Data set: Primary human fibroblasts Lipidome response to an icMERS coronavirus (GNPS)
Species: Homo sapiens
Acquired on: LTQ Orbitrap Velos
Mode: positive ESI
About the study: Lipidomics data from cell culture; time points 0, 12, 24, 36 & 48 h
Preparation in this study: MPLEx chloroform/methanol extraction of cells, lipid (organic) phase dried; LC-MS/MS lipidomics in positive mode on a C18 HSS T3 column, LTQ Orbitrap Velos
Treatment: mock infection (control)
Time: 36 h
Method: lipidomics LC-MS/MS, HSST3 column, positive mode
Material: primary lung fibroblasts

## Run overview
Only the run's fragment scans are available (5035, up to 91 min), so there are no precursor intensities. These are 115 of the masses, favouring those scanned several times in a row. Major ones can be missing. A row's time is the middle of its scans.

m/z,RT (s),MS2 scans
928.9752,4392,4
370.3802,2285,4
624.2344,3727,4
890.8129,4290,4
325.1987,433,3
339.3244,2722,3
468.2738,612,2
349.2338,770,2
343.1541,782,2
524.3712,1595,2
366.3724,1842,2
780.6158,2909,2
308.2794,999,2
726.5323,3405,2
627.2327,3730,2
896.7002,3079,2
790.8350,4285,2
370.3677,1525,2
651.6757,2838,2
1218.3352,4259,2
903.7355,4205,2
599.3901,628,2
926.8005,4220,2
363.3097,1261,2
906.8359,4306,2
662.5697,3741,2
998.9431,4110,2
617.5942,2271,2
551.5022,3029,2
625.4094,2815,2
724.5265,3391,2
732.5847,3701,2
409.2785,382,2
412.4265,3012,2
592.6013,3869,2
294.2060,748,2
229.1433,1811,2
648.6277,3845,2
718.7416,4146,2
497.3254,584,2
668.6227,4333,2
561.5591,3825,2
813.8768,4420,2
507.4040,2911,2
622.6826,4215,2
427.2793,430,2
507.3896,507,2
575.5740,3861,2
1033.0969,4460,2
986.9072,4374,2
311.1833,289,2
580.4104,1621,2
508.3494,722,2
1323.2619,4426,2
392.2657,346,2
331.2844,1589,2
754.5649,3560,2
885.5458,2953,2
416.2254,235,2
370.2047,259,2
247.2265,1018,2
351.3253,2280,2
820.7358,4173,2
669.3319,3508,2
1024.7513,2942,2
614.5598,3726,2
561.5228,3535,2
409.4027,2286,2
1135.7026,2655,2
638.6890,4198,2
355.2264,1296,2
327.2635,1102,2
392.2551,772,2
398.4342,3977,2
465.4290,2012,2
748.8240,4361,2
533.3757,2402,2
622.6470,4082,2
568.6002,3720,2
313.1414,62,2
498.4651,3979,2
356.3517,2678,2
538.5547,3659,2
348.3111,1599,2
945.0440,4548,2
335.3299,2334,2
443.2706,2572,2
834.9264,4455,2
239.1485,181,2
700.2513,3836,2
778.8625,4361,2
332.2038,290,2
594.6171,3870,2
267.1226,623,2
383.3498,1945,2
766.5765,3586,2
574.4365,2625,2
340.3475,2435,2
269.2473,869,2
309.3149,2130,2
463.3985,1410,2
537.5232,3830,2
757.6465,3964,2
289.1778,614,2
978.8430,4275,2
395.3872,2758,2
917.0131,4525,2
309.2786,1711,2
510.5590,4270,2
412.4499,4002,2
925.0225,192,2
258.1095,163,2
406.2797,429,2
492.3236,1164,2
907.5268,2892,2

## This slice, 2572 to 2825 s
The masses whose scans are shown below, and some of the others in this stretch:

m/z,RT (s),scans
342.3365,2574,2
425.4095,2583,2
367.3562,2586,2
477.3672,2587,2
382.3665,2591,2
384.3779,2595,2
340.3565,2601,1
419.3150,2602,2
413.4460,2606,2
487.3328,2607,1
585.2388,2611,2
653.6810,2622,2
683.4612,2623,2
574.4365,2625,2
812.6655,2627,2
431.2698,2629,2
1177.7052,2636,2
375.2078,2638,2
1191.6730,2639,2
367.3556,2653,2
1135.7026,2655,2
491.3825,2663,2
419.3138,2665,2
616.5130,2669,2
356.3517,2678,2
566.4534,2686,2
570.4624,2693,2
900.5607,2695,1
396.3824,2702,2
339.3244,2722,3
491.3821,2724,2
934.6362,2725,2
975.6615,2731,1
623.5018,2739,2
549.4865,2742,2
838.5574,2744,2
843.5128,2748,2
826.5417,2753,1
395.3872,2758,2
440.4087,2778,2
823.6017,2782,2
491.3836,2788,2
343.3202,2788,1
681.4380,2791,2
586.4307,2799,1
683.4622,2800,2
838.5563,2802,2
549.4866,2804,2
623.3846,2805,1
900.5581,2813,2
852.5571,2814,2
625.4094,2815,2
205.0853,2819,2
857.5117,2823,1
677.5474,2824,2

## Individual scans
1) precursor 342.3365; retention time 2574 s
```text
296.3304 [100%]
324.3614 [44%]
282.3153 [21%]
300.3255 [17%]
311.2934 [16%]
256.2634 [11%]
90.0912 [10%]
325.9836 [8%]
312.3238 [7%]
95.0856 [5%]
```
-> Ion C21H44NO2+, likely [M+H]+ of C21H43NO2; structure open.
Peaks:
  m/z 90.0912 C4H12NO+
  m/z 95.0856 C7H11+
  m/z 256.2634 C16H34NO+ (C5H10O lost)
  m/z 282.3153 C19H40N+ (C2H4O2 lost)
  m/z 296.3304 C20H42N+ (CH2O2 lost)
  m/z 300.3255 C19H42NO+ (C2H2O lost)
  m/z 311.2934 C20H39O2+ (CH5N lost)
  m/z 312.3238 C20H42NO+ (CH2O lost)
Chance of each structure for C21H43NO2 [M+H]+:
  0.14 CCCCCCCCCCCCCCCNC(CC(C)C)C(=O)O
  0.09 CCCCCCCCCCCCCCCNC(C(=O)O)C(C)CC
  0.77 none of these

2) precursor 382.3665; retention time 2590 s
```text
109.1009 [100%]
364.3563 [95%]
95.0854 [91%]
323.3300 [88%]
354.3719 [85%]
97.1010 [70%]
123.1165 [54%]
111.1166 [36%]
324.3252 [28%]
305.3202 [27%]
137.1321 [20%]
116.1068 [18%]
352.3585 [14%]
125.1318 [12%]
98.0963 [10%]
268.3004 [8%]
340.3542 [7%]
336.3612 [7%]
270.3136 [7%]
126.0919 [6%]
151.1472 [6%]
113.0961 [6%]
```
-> Best formula C24H47NO2 as [M+H]+; not identified further.
Peaks:
  m/z 95.0854 C7H11+
  m/z 97.1010 C7H13+
  m/z 98.0963 C6H12N+
  m/z 109.1009 C8H13+
  m/z 111.1166 C8H15+
  m/z 113.0961 C7H13O+
  m/z 116.1068 C6H14NO+
  m/z 123.1165 C9H15+
  m/z 125.1318 C9H17+
  m/z 126.0919 C7H12NO+
  m/z 137.1321 C10H17+
  m/z 151.1472 C11H19+
  m/z 268.3004 C18H38N+
  m/z 270.3136 C18H40N+
  m/z 305.3202 C22H41+ (C2H7NO2 lost)
  m/z 323.3300 C22H43O+ (C2H5NO lost)
  m/z 324.3252 C21H42NO+ (C3H6O lost)
  m/z 336.3612 C23H46N+ (CH2O2 lost)
  m/z 352.3585 C23H46NO+ (CH2O lost)
  m/z 354.3719 C23H48NO+ (CO lost)
  m/z 364.3563 C24H46NO+ (H2O lost)

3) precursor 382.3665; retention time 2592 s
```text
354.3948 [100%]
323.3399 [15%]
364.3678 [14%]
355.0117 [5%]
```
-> Best ion formula, uncertain: C24H48NO2+. Some main peaks are unassigned, so the spectrum may be mixed.

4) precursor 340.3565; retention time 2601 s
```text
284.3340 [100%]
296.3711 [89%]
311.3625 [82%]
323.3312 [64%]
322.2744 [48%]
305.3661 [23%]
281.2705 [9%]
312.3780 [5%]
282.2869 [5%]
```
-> Best ion formula, uncertain: C22H46NO+.

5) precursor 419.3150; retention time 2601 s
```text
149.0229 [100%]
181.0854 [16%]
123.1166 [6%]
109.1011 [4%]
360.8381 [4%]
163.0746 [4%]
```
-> Ion C26H43O4+, likely [M+H]+ of C26H42O4; structure open.
Peaks:
  m/z 109.1011 C8H13+
  m/z 123.1166 C9H15+
  m/z 149.0229 C8H5O3+
  m/z 163.0746 C10H11O2+
  m/z 181.0854 C10H13O3+

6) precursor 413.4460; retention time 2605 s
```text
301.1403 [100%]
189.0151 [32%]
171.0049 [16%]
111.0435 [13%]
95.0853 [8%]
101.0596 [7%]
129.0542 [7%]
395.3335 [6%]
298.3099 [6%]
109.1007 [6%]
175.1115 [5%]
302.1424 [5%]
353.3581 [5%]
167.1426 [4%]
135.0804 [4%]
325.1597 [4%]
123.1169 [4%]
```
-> Low-mass fragments fit 109.1007 C8H13+, 95.0853 C7H11+.

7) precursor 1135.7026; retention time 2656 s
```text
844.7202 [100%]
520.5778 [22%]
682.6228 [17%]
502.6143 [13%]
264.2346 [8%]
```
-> Ion C57H103N2O20+, likely [M+H-H2O]+ of C57H104N2O21; structure open. This scan alone may not settle the call.
Chance of each structure for C57H104N2O21 [M+H-H2O]+:
  0.21 GM3 d18:1/16:0, CCCCCCCCCCCCCC=CC(O)C(COC1OC(CO)C(OC2OC(CO)C(O)C(OC3(C(=O)O)CC(O)C(NC(C)=O)C(C(O)C(O)CO)O3)C2O)C(O)C1O)NC(=O)CCCCCCCCCCCCCCC
  0.79 none of these

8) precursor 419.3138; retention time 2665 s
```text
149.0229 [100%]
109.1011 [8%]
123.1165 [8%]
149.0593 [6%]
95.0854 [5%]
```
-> Ion C26H43O4+, likely [M+H]+ of C26H42O4; structure open. Class: Benzene and substituted derivatives.
Peaks:
  m/z 95.0854 C7H11+
  m/z 109.1011 C8H13+
  m/z 123.1165 C9H15+
  m/z 149.0229 C8H5O3+
  m/z 149.0593 C9H9O2+

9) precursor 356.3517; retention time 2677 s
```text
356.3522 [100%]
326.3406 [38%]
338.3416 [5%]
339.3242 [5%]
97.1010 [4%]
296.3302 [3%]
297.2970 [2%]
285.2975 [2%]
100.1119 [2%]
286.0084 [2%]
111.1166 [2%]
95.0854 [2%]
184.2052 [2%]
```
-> Ion C22H46NO2+, likely [M+H]+ of C22H45NO2; structure open.
Peaks:
  m/z 95.0854 C7H11+
  m/z 97.1010 C7H13+
  m/z 100.1119 C6H14N+
  m/z 111.1166 C8H15+
  m/z 184.2052 C12H26N+
  m/z 296.3302 C20H42N+ (C2H4O2 lost)
  m/z 326.3406 C21H44NO+ (CH2O lost)
  m/z 338.3416 C22H44NO+ (H2O lost)
  m/z 339.3242 C22H43O2+ (NH3 lost)
  m/z 356.3522 precursor

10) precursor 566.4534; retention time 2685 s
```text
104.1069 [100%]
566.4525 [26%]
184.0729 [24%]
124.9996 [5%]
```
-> The ion is C30H65NO6P+. Class: Glycerophospholipids.
Peaks:
  m/z 104.1069 C5H14NO+
  m/z 124.9996 C2H6O4P+
  m/z 184.0729 C5H15NO4P+
  m/z 566.4525 precursor

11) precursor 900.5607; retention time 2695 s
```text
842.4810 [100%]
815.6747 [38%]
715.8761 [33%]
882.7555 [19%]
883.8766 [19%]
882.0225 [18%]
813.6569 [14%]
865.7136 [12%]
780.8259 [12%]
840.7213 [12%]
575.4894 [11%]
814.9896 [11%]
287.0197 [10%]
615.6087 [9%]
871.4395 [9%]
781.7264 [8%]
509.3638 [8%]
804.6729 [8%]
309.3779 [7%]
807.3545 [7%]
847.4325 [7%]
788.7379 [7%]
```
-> Best ion formula, uncertain: C47H83NO13P+. Another ion of the same compound would help confirm this.

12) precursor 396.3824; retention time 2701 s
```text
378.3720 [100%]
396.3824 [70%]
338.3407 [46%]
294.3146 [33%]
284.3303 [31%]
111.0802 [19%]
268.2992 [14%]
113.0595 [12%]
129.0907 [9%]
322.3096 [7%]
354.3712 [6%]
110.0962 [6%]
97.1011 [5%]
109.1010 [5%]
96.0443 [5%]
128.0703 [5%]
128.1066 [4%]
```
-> Level 4: C25H49NO2 | [M+H]+.
Peaks:
  m/z 96.0443 C5H6NO+
  m/z 97.1011 C7H13+
  m/z 109.1010 C8H13+
  m/z 110.0962 C7H12N+
  m/z 111.0802 C7H11O+
  m/z 113.0595 C6H9O2+
  m/z 128.0703 C6H10NO2+
  m/z 128.1066 C7H14NO+
  m/z 129.0907 C7H13O2+
  m/z 268.2992 C18H38N+
  m/z 284.3303 C19H42N+
  m/z 294.3146 C20H40N+
  m/z 322.3096 C21H40NO+ (C4H10O lost)
  m/z 338.3407 C22H44NO+ (C3H6O lost)
  m/z 354.3712 C23H48NO+ (C2H2O lost)
  m/z 378.3720 C25H48NO+ (H2O lost)
  m/z 396.3824 precursor

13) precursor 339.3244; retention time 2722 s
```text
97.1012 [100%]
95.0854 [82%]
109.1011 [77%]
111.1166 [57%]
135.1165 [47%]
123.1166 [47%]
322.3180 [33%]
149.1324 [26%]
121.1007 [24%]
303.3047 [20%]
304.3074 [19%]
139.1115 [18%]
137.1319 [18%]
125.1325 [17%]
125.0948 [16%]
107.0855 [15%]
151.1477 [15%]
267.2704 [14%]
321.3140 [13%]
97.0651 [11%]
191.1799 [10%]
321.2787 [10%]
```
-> The ion is C22H43O2+.
Peaks:
  m/z 95.0854 C7H11+
  m/z 97.0651 C6H9O+
  m/z 97.1012 C7H13+
  m/z 107.0855 C8H11+
  m/z 109.1011 C8H13+
  m/z 111.1166 C8H15+
  m/z 121.1007 C9H13+
  m/z 123.1166 C9H15+
  m/z 125.0948 C8H13O+
  m/z 125.1325 C9H17+
  m/z 135.1165 C10H15+
  m/z 137.1319 C10H17+
  m/z 139.1115 C9H15O+
  m/z 149.1324 C11H17+
  m/z 151.1477 C11H19+
  m/z 303.3047 C22H39+ (2 H2O lost)
  m/z 321.3140 C22H41O+ (H2O lost)

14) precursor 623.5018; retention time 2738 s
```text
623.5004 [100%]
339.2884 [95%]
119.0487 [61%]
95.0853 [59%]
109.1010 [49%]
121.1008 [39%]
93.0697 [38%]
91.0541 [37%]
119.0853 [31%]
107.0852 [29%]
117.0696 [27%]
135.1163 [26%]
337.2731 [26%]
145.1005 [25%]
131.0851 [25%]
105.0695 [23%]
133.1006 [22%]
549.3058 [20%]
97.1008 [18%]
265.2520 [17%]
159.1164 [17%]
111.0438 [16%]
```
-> Ion C41H67O4+, likely [M+H-H2O]+ of C41H68O5; structure open. Class: Glycerolipids.
Peaks:
  m/z 91.0541 C7H7+
  m/z 93.0697 C7H9+
  m/z 95.0853 C7H11+
  m/z 97.1008 C7H13+
  m/z 105.0695 C8H9+
  m/z 107.0852 C8H11+
  m/z 109.1010 C8H13+
  m/z 111.0438 C6H7O2+
  m/z 117.0696 C9H9+
  m/z 119.0487 C8H7O+
  m/z 119.0853 C9H11+
  m/z 121.1008 C9H13+
  m/z 131.0851 C10H11+
  m/z 133.1006 C10H13+
  m/z 135.1163 C10H15+
  m/z 145.1005 C11H13+
  m/z 159.1164 C12H15+
  m/z 265.2520 C18H33O+
  m/z 337.2731 C21H37O3+
  m/z 339.2884 C21H39O3+
  m/z 623.5004 precursor

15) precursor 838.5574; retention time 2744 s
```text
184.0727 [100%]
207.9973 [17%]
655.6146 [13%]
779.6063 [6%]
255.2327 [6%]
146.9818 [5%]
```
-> [M+H]+ of PS 40:5, C46H80NO10P.
Peaks:
  m/z 184.0727 C5H15NO4P+
  m/z 255.2327 C16H31O2+

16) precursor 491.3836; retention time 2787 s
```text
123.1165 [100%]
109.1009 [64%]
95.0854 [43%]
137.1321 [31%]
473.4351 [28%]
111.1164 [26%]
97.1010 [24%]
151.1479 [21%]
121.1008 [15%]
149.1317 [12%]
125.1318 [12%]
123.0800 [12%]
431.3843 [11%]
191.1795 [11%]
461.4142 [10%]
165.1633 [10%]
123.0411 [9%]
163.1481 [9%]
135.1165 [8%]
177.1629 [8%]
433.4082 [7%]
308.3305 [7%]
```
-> Low-mass fragments fit 165.1633 C12H21+, 163.1481 C12H19+, 151.1479 C11H19+, 149.1317 C11H17+, 137.1321 C10H17+, 135.1165 C10H15+, 125.1318 C9H17+, 123.1165 C9H15+, 121.1008 C9H13+, 111.1164 C8H15+, 109.1009 C8H13+, 97.1010 C7H13+, 95.0854 C7H11+. Formula candidates: C29H51N2O4+ 0.47.

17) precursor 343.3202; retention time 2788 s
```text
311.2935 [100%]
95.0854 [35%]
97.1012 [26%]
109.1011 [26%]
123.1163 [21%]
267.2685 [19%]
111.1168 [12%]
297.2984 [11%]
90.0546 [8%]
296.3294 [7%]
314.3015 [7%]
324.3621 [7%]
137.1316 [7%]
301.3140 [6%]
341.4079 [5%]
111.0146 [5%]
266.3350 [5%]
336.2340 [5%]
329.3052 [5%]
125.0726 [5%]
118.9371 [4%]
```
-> Ion C21H43O3+, likely [M+H]+ of C21H42O3; structure open.
Peaks:
  m/z 95.0854 C7H11+
  m/z 97.1012 C7H13+
  m/z 109.1011 C8H13+
  m/z 111.1168 C8H15+
  m/z 123.1163 C9H15+
  m/z 137.1316 C10H17+
  m/z 267.2685 C18H35O+ (C3H8O2 lost)
  m/z 311.2935 C20H39O2+ (CH4O lost)
  m/z 329.3052 C20H41O3+ (CH2 lost)

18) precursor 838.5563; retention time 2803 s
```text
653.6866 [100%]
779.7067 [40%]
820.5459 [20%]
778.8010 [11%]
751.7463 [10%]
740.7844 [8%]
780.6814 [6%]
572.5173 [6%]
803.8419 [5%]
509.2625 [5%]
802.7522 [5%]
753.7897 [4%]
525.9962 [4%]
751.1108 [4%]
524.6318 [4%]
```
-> The ion is C46H81NO10P+. This scan alone may not settle the call. Some main peaks are unassigned, so the spectrum may be mixed.

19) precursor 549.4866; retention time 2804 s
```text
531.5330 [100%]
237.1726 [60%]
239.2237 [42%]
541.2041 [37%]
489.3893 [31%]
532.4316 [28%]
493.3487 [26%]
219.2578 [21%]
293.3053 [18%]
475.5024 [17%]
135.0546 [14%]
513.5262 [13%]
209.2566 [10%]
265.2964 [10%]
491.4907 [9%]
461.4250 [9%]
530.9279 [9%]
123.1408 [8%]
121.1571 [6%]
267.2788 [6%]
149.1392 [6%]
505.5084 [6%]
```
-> The ion is C35H65O4+. This scan alone may not settle the call.

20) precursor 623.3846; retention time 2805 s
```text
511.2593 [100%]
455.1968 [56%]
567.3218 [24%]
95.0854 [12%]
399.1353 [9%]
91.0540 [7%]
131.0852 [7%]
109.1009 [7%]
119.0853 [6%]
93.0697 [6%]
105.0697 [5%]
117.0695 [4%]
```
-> Losses from the precursor: C4H8 to 567.3218. Low-mass fragments fit 131.0852 C10H11+, 119.0853 C9H11+, 109.1009 C8H13+, 105.0697 C8H9+, 95.0854 C7H11+, 93.0697 C7H9+, 91.0540 C7H7+. Formula candidates: C38H56O5P+ 0.09.

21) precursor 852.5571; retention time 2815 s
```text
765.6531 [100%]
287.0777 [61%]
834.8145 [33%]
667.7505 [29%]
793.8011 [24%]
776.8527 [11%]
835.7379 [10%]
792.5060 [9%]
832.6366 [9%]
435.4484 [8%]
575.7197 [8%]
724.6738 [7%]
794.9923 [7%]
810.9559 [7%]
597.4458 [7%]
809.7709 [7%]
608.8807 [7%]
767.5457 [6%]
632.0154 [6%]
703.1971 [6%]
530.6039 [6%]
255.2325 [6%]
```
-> Best ion formula, uncertain: C43H83NO13P+. Another ion of the same compound would help confirm this. Some main peaks are unassigned, so the spectrum may be mixed.

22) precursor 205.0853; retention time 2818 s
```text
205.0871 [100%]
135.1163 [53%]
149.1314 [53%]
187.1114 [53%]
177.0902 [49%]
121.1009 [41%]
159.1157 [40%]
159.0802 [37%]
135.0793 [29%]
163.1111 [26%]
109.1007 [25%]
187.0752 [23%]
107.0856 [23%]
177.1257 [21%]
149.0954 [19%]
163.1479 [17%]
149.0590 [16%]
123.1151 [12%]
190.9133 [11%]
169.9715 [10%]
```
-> Best ion formula, uncertain: C12H13O3+.

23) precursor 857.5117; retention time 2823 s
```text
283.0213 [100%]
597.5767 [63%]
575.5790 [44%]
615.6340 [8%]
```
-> Probably PI 34:2, C43H79O13P, as [M+Na]+. This scan alone may not settle the call.
Peaks:
  m/z 575.5790 C39H75O2+
  m/z 597.5767 C38H77O4+

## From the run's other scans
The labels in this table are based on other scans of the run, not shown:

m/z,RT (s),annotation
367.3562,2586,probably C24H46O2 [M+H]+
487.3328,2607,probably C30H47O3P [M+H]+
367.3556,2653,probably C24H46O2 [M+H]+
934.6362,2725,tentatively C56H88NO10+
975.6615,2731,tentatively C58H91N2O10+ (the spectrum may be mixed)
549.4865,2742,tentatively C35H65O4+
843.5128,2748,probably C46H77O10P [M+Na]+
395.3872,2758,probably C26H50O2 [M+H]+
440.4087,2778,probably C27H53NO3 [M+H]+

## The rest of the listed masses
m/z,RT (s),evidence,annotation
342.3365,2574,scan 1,probably C21H43NO2 [M+H]+
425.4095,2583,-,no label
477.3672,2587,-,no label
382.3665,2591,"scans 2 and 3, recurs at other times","probably C24H47NO2 [M+H]+ (perhaps background, or a peak's tail)"
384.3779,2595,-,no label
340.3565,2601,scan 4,tentatively C22H46NO+
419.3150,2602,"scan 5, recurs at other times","probably C26H42O4 [M+H]+ (perhaps background, or a peak's tail)"
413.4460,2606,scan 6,no label
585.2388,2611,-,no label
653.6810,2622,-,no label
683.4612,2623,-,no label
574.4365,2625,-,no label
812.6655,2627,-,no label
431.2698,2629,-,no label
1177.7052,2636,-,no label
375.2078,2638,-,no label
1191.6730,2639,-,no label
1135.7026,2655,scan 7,probably C57H104N2O21 [M+H-H2O]+
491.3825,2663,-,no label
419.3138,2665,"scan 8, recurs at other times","probably C26H42O4 [M+H]+ (perhaps background, or a peak's tail)"
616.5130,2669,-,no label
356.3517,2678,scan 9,probably C22H45NO2 [M+H]+
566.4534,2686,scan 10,C30H65NO6P+
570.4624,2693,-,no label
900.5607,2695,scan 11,tentatively C47H83NO13P+
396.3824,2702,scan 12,probably C25H49NO2 [M+H]+
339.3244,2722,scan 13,C22H43O2+
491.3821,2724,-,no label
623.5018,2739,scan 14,probably C41H68O5 [M+H-H2O]+
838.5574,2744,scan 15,"PS 40:5, C46H80NO10P [M+H]+"
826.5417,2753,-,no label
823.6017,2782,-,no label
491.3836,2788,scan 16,no label
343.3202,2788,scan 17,probably C21H42O3 [M+H]+
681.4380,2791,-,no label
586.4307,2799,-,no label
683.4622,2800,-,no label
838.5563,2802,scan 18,probably C46H81NO10P+ (the spectrum may be mixed)
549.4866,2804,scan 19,probably C35H65O4+
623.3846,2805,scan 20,no label
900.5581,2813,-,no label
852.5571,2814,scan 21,tentatively C43H83NO13P+ (the spectrum may be mixed)
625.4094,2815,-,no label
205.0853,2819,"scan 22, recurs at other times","tentatively C12H13O3+ (perhaps background, or a peak's tail)"
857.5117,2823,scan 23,"likely PI 34:2, C43H79O13P [M+Na]+"
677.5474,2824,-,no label